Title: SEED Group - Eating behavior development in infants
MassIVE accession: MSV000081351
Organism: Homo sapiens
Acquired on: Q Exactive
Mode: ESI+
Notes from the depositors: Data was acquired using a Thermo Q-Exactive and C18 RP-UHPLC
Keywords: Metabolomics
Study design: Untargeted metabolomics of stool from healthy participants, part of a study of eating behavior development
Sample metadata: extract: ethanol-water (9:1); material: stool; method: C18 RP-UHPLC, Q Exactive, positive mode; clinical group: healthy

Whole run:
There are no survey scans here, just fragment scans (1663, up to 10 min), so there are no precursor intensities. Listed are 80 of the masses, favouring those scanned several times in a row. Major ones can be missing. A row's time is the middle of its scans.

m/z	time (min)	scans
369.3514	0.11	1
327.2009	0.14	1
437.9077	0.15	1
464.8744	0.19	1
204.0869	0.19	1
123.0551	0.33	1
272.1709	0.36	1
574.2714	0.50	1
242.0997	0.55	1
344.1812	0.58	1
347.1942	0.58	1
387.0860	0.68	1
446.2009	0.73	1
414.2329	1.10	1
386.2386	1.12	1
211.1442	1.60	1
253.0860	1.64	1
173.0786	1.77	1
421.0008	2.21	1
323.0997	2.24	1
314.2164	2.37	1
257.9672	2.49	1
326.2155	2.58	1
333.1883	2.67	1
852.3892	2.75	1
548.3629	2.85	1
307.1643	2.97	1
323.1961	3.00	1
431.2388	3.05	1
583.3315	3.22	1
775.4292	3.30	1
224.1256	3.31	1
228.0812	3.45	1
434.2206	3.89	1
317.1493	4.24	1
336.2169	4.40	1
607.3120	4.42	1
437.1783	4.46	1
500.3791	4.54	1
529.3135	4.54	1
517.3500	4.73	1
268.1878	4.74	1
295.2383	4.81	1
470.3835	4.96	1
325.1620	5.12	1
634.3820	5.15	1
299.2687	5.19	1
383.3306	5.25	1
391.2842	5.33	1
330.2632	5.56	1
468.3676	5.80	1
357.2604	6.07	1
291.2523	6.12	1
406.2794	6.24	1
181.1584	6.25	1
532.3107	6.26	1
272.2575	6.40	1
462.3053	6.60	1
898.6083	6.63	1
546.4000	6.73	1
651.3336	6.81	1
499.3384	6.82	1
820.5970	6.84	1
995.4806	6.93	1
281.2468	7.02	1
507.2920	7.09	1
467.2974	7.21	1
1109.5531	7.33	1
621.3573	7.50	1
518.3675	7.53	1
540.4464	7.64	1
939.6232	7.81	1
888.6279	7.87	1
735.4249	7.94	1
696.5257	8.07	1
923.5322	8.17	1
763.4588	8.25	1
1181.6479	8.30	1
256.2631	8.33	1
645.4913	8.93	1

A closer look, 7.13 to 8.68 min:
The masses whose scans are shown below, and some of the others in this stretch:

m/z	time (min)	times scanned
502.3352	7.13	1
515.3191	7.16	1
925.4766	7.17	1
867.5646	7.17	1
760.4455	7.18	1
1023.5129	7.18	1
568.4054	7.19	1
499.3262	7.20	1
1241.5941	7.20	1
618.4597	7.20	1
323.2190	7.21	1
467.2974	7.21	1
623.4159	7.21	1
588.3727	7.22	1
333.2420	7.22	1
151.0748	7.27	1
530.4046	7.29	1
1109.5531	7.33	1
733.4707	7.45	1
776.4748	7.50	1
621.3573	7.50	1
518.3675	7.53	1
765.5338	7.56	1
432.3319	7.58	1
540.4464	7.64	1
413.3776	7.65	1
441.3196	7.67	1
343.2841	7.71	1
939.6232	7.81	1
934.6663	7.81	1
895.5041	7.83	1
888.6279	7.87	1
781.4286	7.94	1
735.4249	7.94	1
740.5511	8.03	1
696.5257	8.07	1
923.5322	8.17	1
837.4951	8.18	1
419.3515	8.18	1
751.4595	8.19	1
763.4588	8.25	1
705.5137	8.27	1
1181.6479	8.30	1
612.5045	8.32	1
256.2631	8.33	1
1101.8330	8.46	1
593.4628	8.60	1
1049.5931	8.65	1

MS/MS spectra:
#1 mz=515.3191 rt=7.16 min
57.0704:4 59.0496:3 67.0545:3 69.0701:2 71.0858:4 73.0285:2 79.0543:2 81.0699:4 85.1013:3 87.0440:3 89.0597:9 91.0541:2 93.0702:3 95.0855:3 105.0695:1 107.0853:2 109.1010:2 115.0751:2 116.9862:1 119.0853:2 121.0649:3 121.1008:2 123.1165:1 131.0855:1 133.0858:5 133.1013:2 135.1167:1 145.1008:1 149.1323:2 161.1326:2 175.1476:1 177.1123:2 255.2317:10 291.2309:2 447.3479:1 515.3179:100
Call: Tentative composition C25H48NaO9+. Another ion of the same compound would help confirm this.
Annotated peaks: 515.3179 C25H48NaO9+ (precursor); 255.2317 C16H31O2+; 177.1123 C8H17O4+; 175.1476 C13H19+; 161.1326 C12H17+; 149.1323 C11H17+; 145.1008 C11H13+; 135.1167 C10H15+; 131.0855 C10H11+; 123.1165 C9H15+; 121.0649 C8H9O+; 119.0853 C9H11+; 115.0751 C6H11O2+; 109.1010 C8H13+; 107.0853 C8H11+; 105.0695 C8H9+; 95.0855 C7H11+; 93.0702 C7H9+; 91.0541 C7H7+; 89.0597 C4H9O2+; 87.0440 C4H7O2+; 85.1013 C6H13+; 81.0699 C6H9+; 79.0543 C6H7+; 73.0285 C3H5O2+; 71.0858 C5H11+; 69.0701 C5H9+; 67.0545 C5H7+; 59.0496 C3H7O+; 57.0704 C4H9+

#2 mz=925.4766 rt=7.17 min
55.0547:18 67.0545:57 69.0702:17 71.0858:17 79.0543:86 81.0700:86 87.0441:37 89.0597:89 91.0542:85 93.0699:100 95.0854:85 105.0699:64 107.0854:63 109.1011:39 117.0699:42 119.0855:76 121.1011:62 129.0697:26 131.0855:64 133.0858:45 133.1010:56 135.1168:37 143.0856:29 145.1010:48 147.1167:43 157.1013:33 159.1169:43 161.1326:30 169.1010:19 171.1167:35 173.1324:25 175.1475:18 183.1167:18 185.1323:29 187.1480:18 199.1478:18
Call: Fragments with one fitting formula: 173.1324 C13H17+, 171.1167 C13H15+, 169.1010 C13H13+, 161.1326 C12H17+, 159.1169 C12H15+, 157.1013 C12H13+, 147.1167 C11H15+, 145.1010 C11H13+, 143.0856 C11H11+, 135.1168 C10H15+, 131.0855 C10H11+, 129.0697 C10H9+, 119.0855 C9H11+, 117.0699 C9H9+, 109.1011 C8H13+, 107.0854 C8H11+, 105.0699 C8H9+, 95.0854 C7H11+, 93.0699 C7H9+, 91.0542 C7H7+, 89.0597 C4H9O2+, 87.0441 C4H7O2+, 81.0700 C6H9+, 79.0543 C6H7+, 71.0858 C5H11+, 69.0702 C5H9+, 67.0545 C5H7+, 55.0547 C4H7+. Commonly read as 91.0542 (benzyl or tropylium), 89.0597 (polyethylene glycol unit), though other structures fit.

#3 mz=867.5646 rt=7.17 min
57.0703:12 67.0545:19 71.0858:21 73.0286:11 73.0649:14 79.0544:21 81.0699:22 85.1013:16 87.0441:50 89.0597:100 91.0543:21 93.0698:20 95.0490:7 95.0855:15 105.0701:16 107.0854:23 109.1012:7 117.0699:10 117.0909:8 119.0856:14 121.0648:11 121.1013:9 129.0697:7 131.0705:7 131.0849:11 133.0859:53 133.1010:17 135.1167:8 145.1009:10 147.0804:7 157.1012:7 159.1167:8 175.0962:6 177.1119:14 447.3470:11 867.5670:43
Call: Tentatively CCCCCCCCCCCCCC(=O)OCCOCCOCCOCCOCCOCCOCCOCCOCCOCCOCCOCCOCCOCCO or a related isomer (C42H84O16, [M+Na]+). Another ion of the same compound would help confirm this.
Annotated peaks: 867.5670 C42H84NaO16+ (precursor); 447.3470 C28H47O4+; 177.1119 C8H17O4+; 175.0962 C8H15O4+; 159.1167 C12H15+; 157.1012 C12H13+; 147.0804 C10H11O+; 145.1009 C11H13+; 135.1167 C10H15+; 131.0849 C10H11+; 131.0705 C6H11O3+; 129.0697 C10H9+; 121.0648 C8H9O+; 119.0856 C9H11+; 117.0909 C6H13O2+; 117.0699 C9H9+; 109.1012 C8H13+; 107.0854 C8H11+; 105.0701 C8H9+; 95.0855 C7H11+; 95.0490 C6H7O+; 93.0698 C7H9+; 91.0543 C7H7+; 89.0597 C4H9O2+; 87.0441 C4H7O2+; 85.1013 C6H13+; 81.0699 C6H9+; 79.0544 C6H7+; 73.0649 C4H9O+; 73.0286 C3H5O2+; 71.0858 C5H11+; 67.0545 C5H7+; 57.0703 C4H9+

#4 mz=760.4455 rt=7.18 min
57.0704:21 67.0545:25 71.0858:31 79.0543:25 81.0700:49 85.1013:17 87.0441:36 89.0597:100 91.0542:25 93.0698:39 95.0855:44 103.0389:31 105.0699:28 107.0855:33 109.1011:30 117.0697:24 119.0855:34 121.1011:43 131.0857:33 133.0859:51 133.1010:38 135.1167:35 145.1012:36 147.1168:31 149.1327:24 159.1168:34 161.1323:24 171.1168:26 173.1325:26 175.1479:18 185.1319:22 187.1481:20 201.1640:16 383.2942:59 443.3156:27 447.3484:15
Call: Fragments with one fitting formula: 173.1325 C13H17+, 171.1168 C13H15+, 161.1323 C12H17+, 159.1168 C12H15+, 149.1327 C11H17+, 147.1168 C11H15+, 145.1012 C11H13+, 135.1167 C10H15+, 131.0857 C10H11+, 119.0855 C9H11+, 117.0697 C9H9+, 109.1011 C8H13+, 107.0855 C8H11+, 105.0699 C8H9+, 103.0389 C4H7O3+, 95.0855 C7H11+, 93.0698 C7H9+, 91.0542 C7H7+, 89.0597 C4H9O2+, 87.0441 C4H7O2+, 85.1013 C6H13+, 81.0700 C6H9+, 79.0543 C6H7+, 71.0858 C5H11+, 67.0545 C5H7+, 57.0704 C4H9+. Commonly read as 91.0542 (benzyl or tropylium), 89.0597 (polyethylene glycol unit), though other structures fit.

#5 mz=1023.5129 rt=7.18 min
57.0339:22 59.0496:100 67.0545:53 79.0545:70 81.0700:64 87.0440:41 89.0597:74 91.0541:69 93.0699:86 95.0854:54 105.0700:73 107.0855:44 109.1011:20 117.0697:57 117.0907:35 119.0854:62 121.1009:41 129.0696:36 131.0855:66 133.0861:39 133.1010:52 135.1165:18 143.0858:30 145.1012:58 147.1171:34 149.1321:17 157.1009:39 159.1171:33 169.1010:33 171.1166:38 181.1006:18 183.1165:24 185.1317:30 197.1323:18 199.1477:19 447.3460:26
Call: Fragments with one fitting formula: 171.1166 C13H15+, 169.1010 C13H13+, 159.1171 C12H15+, 157.1009 C12H13+, 149.1321 C11H17+, 147.1171 C11H15+, 145.1012 C11H13+, 143.0858 C11H11+, 135.1165 C10H15+, 131.0855 C10H11+, 129.0696 C10H9+, 119.0854 C9H11+, 117.0697 C9H9+, 109.1011 C8H13+, 107.0855 C8H11+, 105.0700 C8H9+, 95.0854 C7H11+, 93.0699 C7H9+, 91.0541 C7H7+, 89.0597 C4H9O2+, 87.0440 C4H7O2+, 81.0700 C6H9+, 79.0545 C6H7+, 67.0545 C5H7+, 59.0496 C3H7O+, 57.0339 C3H5O+. Commonly read as 91.0541 (benzyl or tropylium), 89.0597 (polyethylene glycol unit), though other structures fit.

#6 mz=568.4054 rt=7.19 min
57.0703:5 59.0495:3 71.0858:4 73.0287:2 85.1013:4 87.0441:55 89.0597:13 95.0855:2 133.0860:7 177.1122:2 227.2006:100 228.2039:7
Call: Tentatively CCCCCCCCCCCC(=O)OCCOCCOCCOCCOCCOCCOCCC(=O)OC or a related isomer (C28H54O10, [M+NH4]+). Likely class: Fatty Acyls.
Structure candidates for C28H54O10 [M+NH4]+, most likely first: CCCCCCCCCCCC(=O)OCCOCCOCCOCCOCCOCCOCCC(=O)OC (41%); CCCCCCCCCCCC(=O)OCCOCCOCCOCCOCCOCCOCCOC(C)=O (26%); something else (33%)
Annotated peaks: 227.2006 C14H27O2+; 89.0597 C4H9O2+; 87.0441 C4H7O2+; 71.0858 C5H11+; 57.0703 C4H9+

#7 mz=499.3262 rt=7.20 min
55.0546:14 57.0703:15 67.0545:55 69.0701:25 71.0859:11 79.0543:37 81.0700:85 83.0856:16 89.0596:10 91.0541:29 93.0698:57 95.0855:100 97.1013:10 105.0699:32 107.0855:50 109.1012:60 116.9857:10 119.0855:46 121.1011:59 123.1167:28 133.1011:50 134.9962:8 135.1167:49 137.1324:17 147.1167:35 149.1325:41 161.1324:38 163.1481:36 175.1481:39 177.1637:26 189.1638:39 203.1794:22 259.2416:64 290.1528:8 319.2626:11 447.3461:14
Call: Tentative composition C27H47O8+.
Annotated peaks: 319.2626 C21H35O2+; 259.2416 C19H31+; 203.1794 C15H23+; 189.1638 C14H21+; 177.1637 C13H21+; 175.1481 C13H19+; 163.1481 C12H19+; 161.1324 C12H17+; 149.1325 C11H17+; 147.1167 C11H15+; 137.1324 C10H17+; 135.1167 C10H15+; 123.1167 C9H15+; 119.0855 C9H11+; 109.1012 C8H13+; 107.0855 C8H11+; 105.0699 C8H9+; 97.1013 C7H13+; 95.0855 C7H11+; 93.0698 C7H9+; 91.0541 C7H7+; 83.0856 C6H11+; 81.0700 C6H9+; 79.0543 C6H7+; 71.0859 C5H11+; 69.0701 C5H9+; 67.0545 C5H7+; 57.0703 C4H9+; 55.0546 C4H7+

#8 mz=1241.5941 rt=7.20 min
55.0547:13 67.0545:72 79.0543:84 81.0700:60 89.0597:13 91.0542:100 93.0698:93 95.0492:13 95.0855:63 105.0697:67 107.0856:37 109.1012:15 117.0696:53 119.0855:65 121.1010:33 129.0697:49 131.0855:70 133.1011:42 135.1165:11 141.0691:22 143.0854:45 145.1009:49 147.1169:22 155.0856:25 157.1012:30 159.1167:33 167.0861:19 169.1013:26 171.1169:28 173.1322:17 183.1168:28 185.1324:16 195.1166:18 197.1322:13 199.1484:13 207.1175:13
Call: Fragments with one fitting formula: 173.1322 C13H17+, 171.1169 C13H15+, 169.1013 C13H13+, 167.0861 C13H11+, 159.1167 C12H15+, 157.1012 C12H13+, 155.0856 C12H11+, 147.1169 C11H15+, 145.1009 C11H13+, 143.0854 C11H11+, 141.0691 C11H9+, 135.1165 C10H15+, 131.0855 C10H11+, 129.0697 C10H9+, 119.0855 C9H11+, 117.0696 C9H9+, 109.1012 C8H13+, 107.0856 C8H11+, 105.0697 C8H9+, 95.0855 C7H11+, 95.0492 C6H7O+, 93.0698 C7H9+, 91.0542 C7H7+, 89.0597 C4H9O2+, 81.0700 C6H9+, 79.0543 C6H7+, 67.0545 C5H7+, 55.0547 C4H7+. Commonly read as 91.0542 (benzyl or tropylium), though other structures fit.

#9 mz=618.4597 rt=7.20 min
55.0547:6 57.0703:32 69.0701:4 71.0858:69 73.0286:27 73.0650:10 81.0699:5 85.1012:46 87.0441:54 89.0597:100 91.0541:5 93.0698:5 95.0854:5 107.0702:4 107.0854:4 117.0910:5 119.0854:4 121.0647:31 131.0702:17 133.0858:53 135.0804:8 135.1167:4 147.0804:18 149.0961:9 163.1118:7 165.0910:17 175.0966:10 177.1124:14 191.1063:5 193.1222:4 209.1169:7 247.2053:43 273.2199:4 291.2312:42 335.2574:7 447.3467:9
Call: Tentative composition C33H64NO9+.
Annotated peaks: 335.2574 C21H35O3+; 291.2312 C19H31O2+; 273.2199 C19H29O+; 247.2053 C17H27O+; 209.1169 C12H17O3+; 193.1222 C12H17O2+; 191.1063 C12H15O2+; 175.0966 C8H15O4+; 165.0910 C10H13O2+; 163.1118 C11H15O+; 149.0961 C10H13O+; 147.0804 C10H11O+; 135.0804 C9H11O+; 131.0702 C6H11O3+; 121.0647 C8H9O+; 119.0854 C9H11+; 117.0910 C6H13O2+; 95.0854 C7H11+; 93.0698 C7H9+; 91.0541 C7H7+; 87.0441 C4H7O2+; 85.1012 C6H13+; 81.0699 C6H9+; 73.0650 C4H9O+; 73.0286 C3H5O2+; 71.0858 C5H11+; 57.0703 C4H9+; 55.0547 C4H7+

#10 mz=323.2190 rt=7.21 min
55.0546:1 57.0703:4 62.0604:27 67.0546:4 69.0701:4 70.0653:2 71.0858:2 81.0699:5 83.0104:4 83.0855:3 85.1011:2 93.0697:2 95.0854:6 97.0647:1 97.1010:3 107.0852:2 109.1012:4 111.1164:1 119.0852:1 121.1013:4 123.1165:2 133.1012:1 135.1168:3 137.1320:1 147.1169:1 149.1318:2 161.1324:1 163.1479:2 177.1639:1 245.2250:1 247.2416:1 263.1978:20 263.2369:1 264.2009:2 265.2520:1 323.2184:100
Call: C17H32NaO4+; most likely C17H32O4 as [M+Na]+. No structure assigned.
Annotated peaks: 323.2184 C17H32NaO4+ (precursor); 263.1978 C15H28NaO2+ loss of C2H4O2; 163.1479 C12H19+; 149.1318 C11H17+; 147.1169 C11H15+; 135.1168 C10H15+; 123.1165 C9H15+; 109.1012 C8H13+; 107.0852 C8H11+; 97.1010 C7H13+; 97.0647 C6H9O+; 95.0854 C7H11+; 93.0697 C7H9+; 85.1011 C6H13+; 83.0855 C6H11+; 83.0104 C2H4NaO2+; 81.0699 C6H9+; 71.0858 C5H11+; 69.0701 C5H9+; 67.0546 C5H7+; 57.0703 C4H9+; 55.0546 C4H7+

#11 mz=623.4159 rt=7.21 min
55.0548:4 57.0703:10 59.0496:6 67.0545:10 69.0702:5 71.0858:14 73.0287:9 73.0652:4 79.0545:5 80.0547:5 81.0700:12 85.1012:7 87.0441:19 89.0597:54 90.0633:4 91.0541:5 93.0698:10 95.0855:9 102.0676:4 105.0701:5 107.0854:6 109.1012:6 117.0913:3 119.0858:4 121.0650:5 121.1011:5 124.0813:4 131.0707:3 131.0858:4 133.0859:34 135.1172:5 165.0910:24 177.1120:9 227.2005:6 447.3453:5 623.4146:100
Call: Tentative formulas, best first: C35H59O9+, score 0.67. If right, neutral C35H58O9, [M+H]+. Assuming C35H59O9+: assigned ions: 447.3453 C28H47O4+, 227.2005 C14H27O2+, 165.0910 C10H13O2+, 135.1172 C10H15+, 131.0858 C10H11+, 131.0707 C6H11O3+, 121.0650 C8H9O+, 119.0858 C9H11+, 117.0913 C6H13O2+, 109.1012 C8H13+, 107.0854 C8H11+, 105.0701 C8H9+, 95.0855 C7H11+, 93.0698 C7H9+, 91.0541 C7H7+, 87.0441 C4H7O2+, 85.1012 C6H13+, 81.0700 C6H9+, 79.0545 C6H7+, 73.0652 C4H9O+, 73.0287 C3H5O2+, 71.0858 C5H11+, 69.0702 C5H9+, 67.0545 C5H7+, 59.0496 C3H7O+, 57.0703 C4H9+, 55.0548 C4H7+.

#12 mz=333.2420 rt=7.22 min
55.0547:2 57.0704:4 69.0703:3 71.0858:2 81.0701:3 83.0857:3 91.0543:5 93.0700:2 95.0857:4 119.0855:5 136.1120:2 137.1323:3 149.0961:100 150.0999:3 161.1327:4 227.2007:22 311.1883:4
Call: C21H33O3+; most likely C21H32O3 as [M+H]+. No structure assigned. This scan alone may not settle the call.
Structure candidates for C21H32O3 [M+H]+, most likely first: Demethylincisterol A3, CC(C)C(C)C=CC(C)C1CCC2C3=CC(=O)OC3(O)CCC21C (27%); Camphosterol A, CC(C=CC(C)C1CCC2C3=CC(=O)OC3CCC21C)C(C)CO (10%); Fusariumin C, CCC(C)C(C)C=CC(C)C1CCC2=C(C(=O)O)C(=O)CCC21C (4%); Fusosteride A, CC(C)C(C)C=CC(C)C1CCC2=C(CC(=O)O)C(=O)CCC21C (4%); something else (55%)
Annotated peaks: 227.2007 C14H27O2+; 149.0961 C10H13O+; 119.0855 C9H11+; 95.0857 C7H11+; 91.0543 C7H7+

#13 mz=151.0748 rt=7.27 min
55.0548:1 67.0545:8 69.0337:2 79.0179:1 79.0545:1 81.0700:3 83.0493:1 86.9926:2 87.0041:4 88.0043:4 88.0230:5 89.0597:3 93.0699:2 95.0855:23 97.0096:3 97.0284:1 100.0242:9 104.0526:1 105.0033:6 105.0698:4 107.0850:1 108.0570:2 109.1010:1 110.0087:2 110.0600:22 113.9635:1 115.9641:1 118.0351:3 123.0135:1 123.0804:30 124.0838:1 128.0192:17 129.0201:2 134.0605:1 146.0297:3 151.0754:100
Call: Ion formula C9H11O2+; adduct and structure open.

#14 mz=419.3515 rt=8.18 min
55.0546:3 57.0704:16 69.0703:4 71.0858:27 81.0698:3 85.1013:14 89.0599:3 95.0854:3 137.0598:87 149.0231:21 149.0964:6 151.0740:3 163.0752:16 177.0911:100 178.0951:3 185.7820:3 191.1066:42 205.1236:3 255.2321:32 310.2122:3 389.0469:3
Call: C27H47O3+; most likely C27H46O3 as [M+H]+. No structure assigned.
Structure candidates for C27H46O3 [M+H]+, most likely first: Cc1cc(O)cc2c1OC(C)(CCCC(C)CCCC(C)CCCC(C)CO)CC2 (10%); something else (90%)
Annotated peaks: 255.2321 C16H31O2+; 191.1066 C12H15O2+; 177.0911 C11H13O2+; 163.0752 C10H11O2+; 149.0964 C10H13O+; 137.0598 C8H9O2+; 85.1013 C6H13+; 71.0858 C5H11+; 57.0704 C4H9+

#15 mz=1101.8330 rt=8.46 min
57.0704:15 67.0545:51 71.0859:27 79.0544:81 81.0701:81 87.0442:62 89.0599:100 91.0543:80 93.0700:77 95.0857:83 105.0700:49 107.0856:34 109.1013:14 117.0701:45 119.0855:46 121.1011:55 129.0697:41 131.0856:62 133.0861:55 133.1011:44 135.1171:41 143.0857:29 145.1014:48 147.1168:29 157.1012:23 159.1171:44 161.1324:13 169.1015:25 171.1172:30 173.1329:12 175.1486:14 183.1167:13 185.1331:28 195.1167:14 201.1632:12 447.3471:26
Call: Fragments with one fitting formula: 173.1329 C13H17+, 171.1172 C13H15+, 169.1015 C13H13+, 161.1324 C12H17+, 159.1171 C12H15+, 157.1012 C12H13+, 147.1168 C11H15+, 145.1014 C11H13+, 143.0857 C11H11+, 135.1171 C10H15+, 131.0856 C10H11+, 129.0697 C10H9+, 119.0855 C9H11+, 117.0701 C9H9+, 109.1013 C8H13+, 107.0856 C8H11+, 105.0700 C8H9+, 95.0857 C7H11+, 93.0700 C7H9+, 91.0543 C7H7+, 89.0599 C4H9O2+, 87.0442 C4H7O2+, 81.0701 C6H9+, 79.0544 C6H7+, 71.0859 C5H11+, 67.0545 C5H7+, 57.0704 C4H9+. Commonly read as 91.0543 (benzyl or tropylium), 89.0599 (polyethylene glycol unit), though other structures fit.

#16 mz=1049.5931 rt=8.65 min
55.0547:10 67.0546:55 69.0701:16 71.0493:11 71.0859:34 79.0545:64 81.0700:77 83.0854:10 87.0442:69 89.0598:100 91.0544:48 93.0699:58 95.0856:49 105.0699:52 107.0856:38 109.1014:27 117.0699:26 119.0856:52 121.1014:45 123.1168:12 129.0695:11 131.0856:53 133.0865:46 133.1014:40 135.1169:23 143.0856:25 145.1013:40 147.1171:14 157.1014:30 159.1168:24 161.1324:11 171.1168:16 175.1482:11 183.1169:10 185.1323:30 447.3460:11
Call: Fragments with one fitting formula: 171.1168 C13H15+, 161.1324 C12H17+, 159.1168 C12H15+, 157.1014 C12H13+, 147.1171 C11H15+, 145.1013 C11H13+, 143.0856 C11H11+, 135.1169 C10H15+, 131.0856 C10H11+, 129.0695 C10H9+, 123.1168 C9H15+, 119.0856 C9H11+, 117.0699 C9H9+, 109.1014 C8H13+, 107.0856 C8H11+, 105.0699 C8H9+, 95.0856 C7H11+, 93.0699 C7H9+, 91.0544 C7H7+, 89.0598 C4H9O2+, 87.0442 C4H7O2+, 83.0854 C6H11+, 81.0700 C6H9+, 79.0545 C6H7+, 71.0859 C5H11+, 71.0493 C4H7O+, 69.0701 C5H9+, 67.0546 C5H7+, 55.0547 C4H7+. Commonly read as 91.0544 (benzyl or tropylium), 89.0598 (polyethylene glycol unit), though other structures fit.

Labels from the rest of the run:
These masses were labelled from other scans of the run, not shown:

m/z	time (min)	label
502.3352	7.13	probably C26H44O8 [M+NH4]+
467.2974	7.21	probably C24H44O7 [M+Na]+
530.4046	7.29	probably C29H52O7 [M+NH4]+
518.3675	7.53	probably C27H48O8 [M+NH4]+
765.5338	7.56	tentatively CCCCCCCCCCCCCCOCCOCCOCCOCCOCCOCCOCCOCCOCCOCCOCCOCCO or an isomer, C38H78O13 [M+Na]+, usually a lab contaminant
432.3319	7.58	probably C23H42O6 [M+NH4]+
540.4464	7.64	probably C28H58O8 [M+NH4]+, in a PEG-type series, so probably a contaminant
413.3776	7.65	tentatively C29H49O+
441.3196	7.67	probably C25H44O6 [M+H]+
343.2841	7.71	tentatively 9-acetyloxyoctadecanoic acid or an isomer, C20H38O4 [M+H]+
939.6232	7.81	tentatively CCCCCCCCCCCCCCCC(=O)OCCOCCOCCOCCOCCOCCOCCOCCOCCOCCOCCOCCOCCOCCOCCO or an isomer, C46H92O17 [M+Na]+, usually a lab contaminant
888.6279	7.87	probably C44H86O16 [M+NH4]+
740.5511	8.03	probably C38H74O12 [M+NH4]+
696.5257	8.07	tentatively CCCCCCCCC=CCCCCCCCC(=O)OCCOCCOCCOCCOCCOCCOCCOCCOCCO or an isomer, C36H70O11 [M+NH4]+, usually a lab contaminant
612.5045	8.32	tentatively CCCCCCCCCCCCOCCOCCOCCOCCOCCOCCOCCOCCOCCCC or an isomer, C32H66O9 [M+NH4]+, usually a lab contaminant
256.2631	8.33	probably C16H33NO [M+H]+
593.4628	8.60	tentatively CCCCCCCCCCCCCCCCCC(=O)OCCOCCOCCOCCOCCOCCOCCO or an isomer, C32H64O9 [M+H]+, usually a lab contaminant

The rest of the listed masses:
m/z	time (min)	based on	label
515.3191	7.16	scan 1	tentatively C25H48NaO9+
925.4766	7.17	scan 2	unlabelled
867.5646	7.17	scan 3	tentatively CCCCCCCCCCCCCC(=O)OCCOCCOCCOCCOCCOCCOCCOCCOCCOCCOCCOCCOCCOCCO or an isomer, C42H84O16 [M+Na]+, usually a lab contaminant
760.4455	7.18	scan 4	unlabelled
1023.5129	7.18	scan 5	unlabelled
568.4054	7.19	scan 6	tentatively CCCCCCCCCCCC(=O)OCCOCCOCCOCCOCCOCCOCCC(=O)OC or an isomer, C28H54O10 [M+NH4]+, usually a lab contaminant
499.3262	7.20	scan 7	tentatively C27H47O8+
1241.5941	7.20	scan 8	unlabelled
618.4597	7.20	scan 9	tentatively C33H64NO9+
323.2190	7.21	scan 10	probably C17H32O4 [M+Na]+
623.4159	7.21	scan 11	unlabelled
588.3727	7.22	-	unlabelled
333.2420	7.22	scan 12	probably C21H32O3 [M+H]+
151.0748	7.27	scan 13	probably C9H11O2+
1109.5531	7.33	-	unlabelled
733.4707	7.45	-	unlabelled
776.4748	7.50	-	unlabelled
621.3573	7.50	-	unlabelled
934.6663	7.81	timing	probably [M+NH4]+ of the molecule that gives 939.6232 (C46H92O17), usually a lab contaminant
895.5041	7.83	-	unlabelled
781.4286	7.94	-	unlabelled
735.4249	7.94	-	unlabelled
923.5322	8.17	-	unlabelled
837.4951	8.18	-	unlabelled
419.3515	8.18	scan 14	probably C27H46O3 [M+H]+
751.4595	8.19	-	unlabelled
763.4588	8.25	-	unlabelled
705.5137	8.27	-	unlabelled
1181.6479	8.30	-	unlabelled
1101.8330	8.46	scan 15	unlabelled
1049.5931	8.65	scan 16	unlabelled

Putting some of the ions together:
- At 7.81 min, 2 masses probably come from one molecule, tentatively CCCCCCCCCCCCCCCC(=O)OCCOCCOCCOCCOCCOCCOCCOCCOCCOCCOCCOCCOCCOCCOCCO or an isomer (C46H92O17), usually a lab contaminant: 939.6232 [M+Na]+ and 934.6663 [M+NH4]+.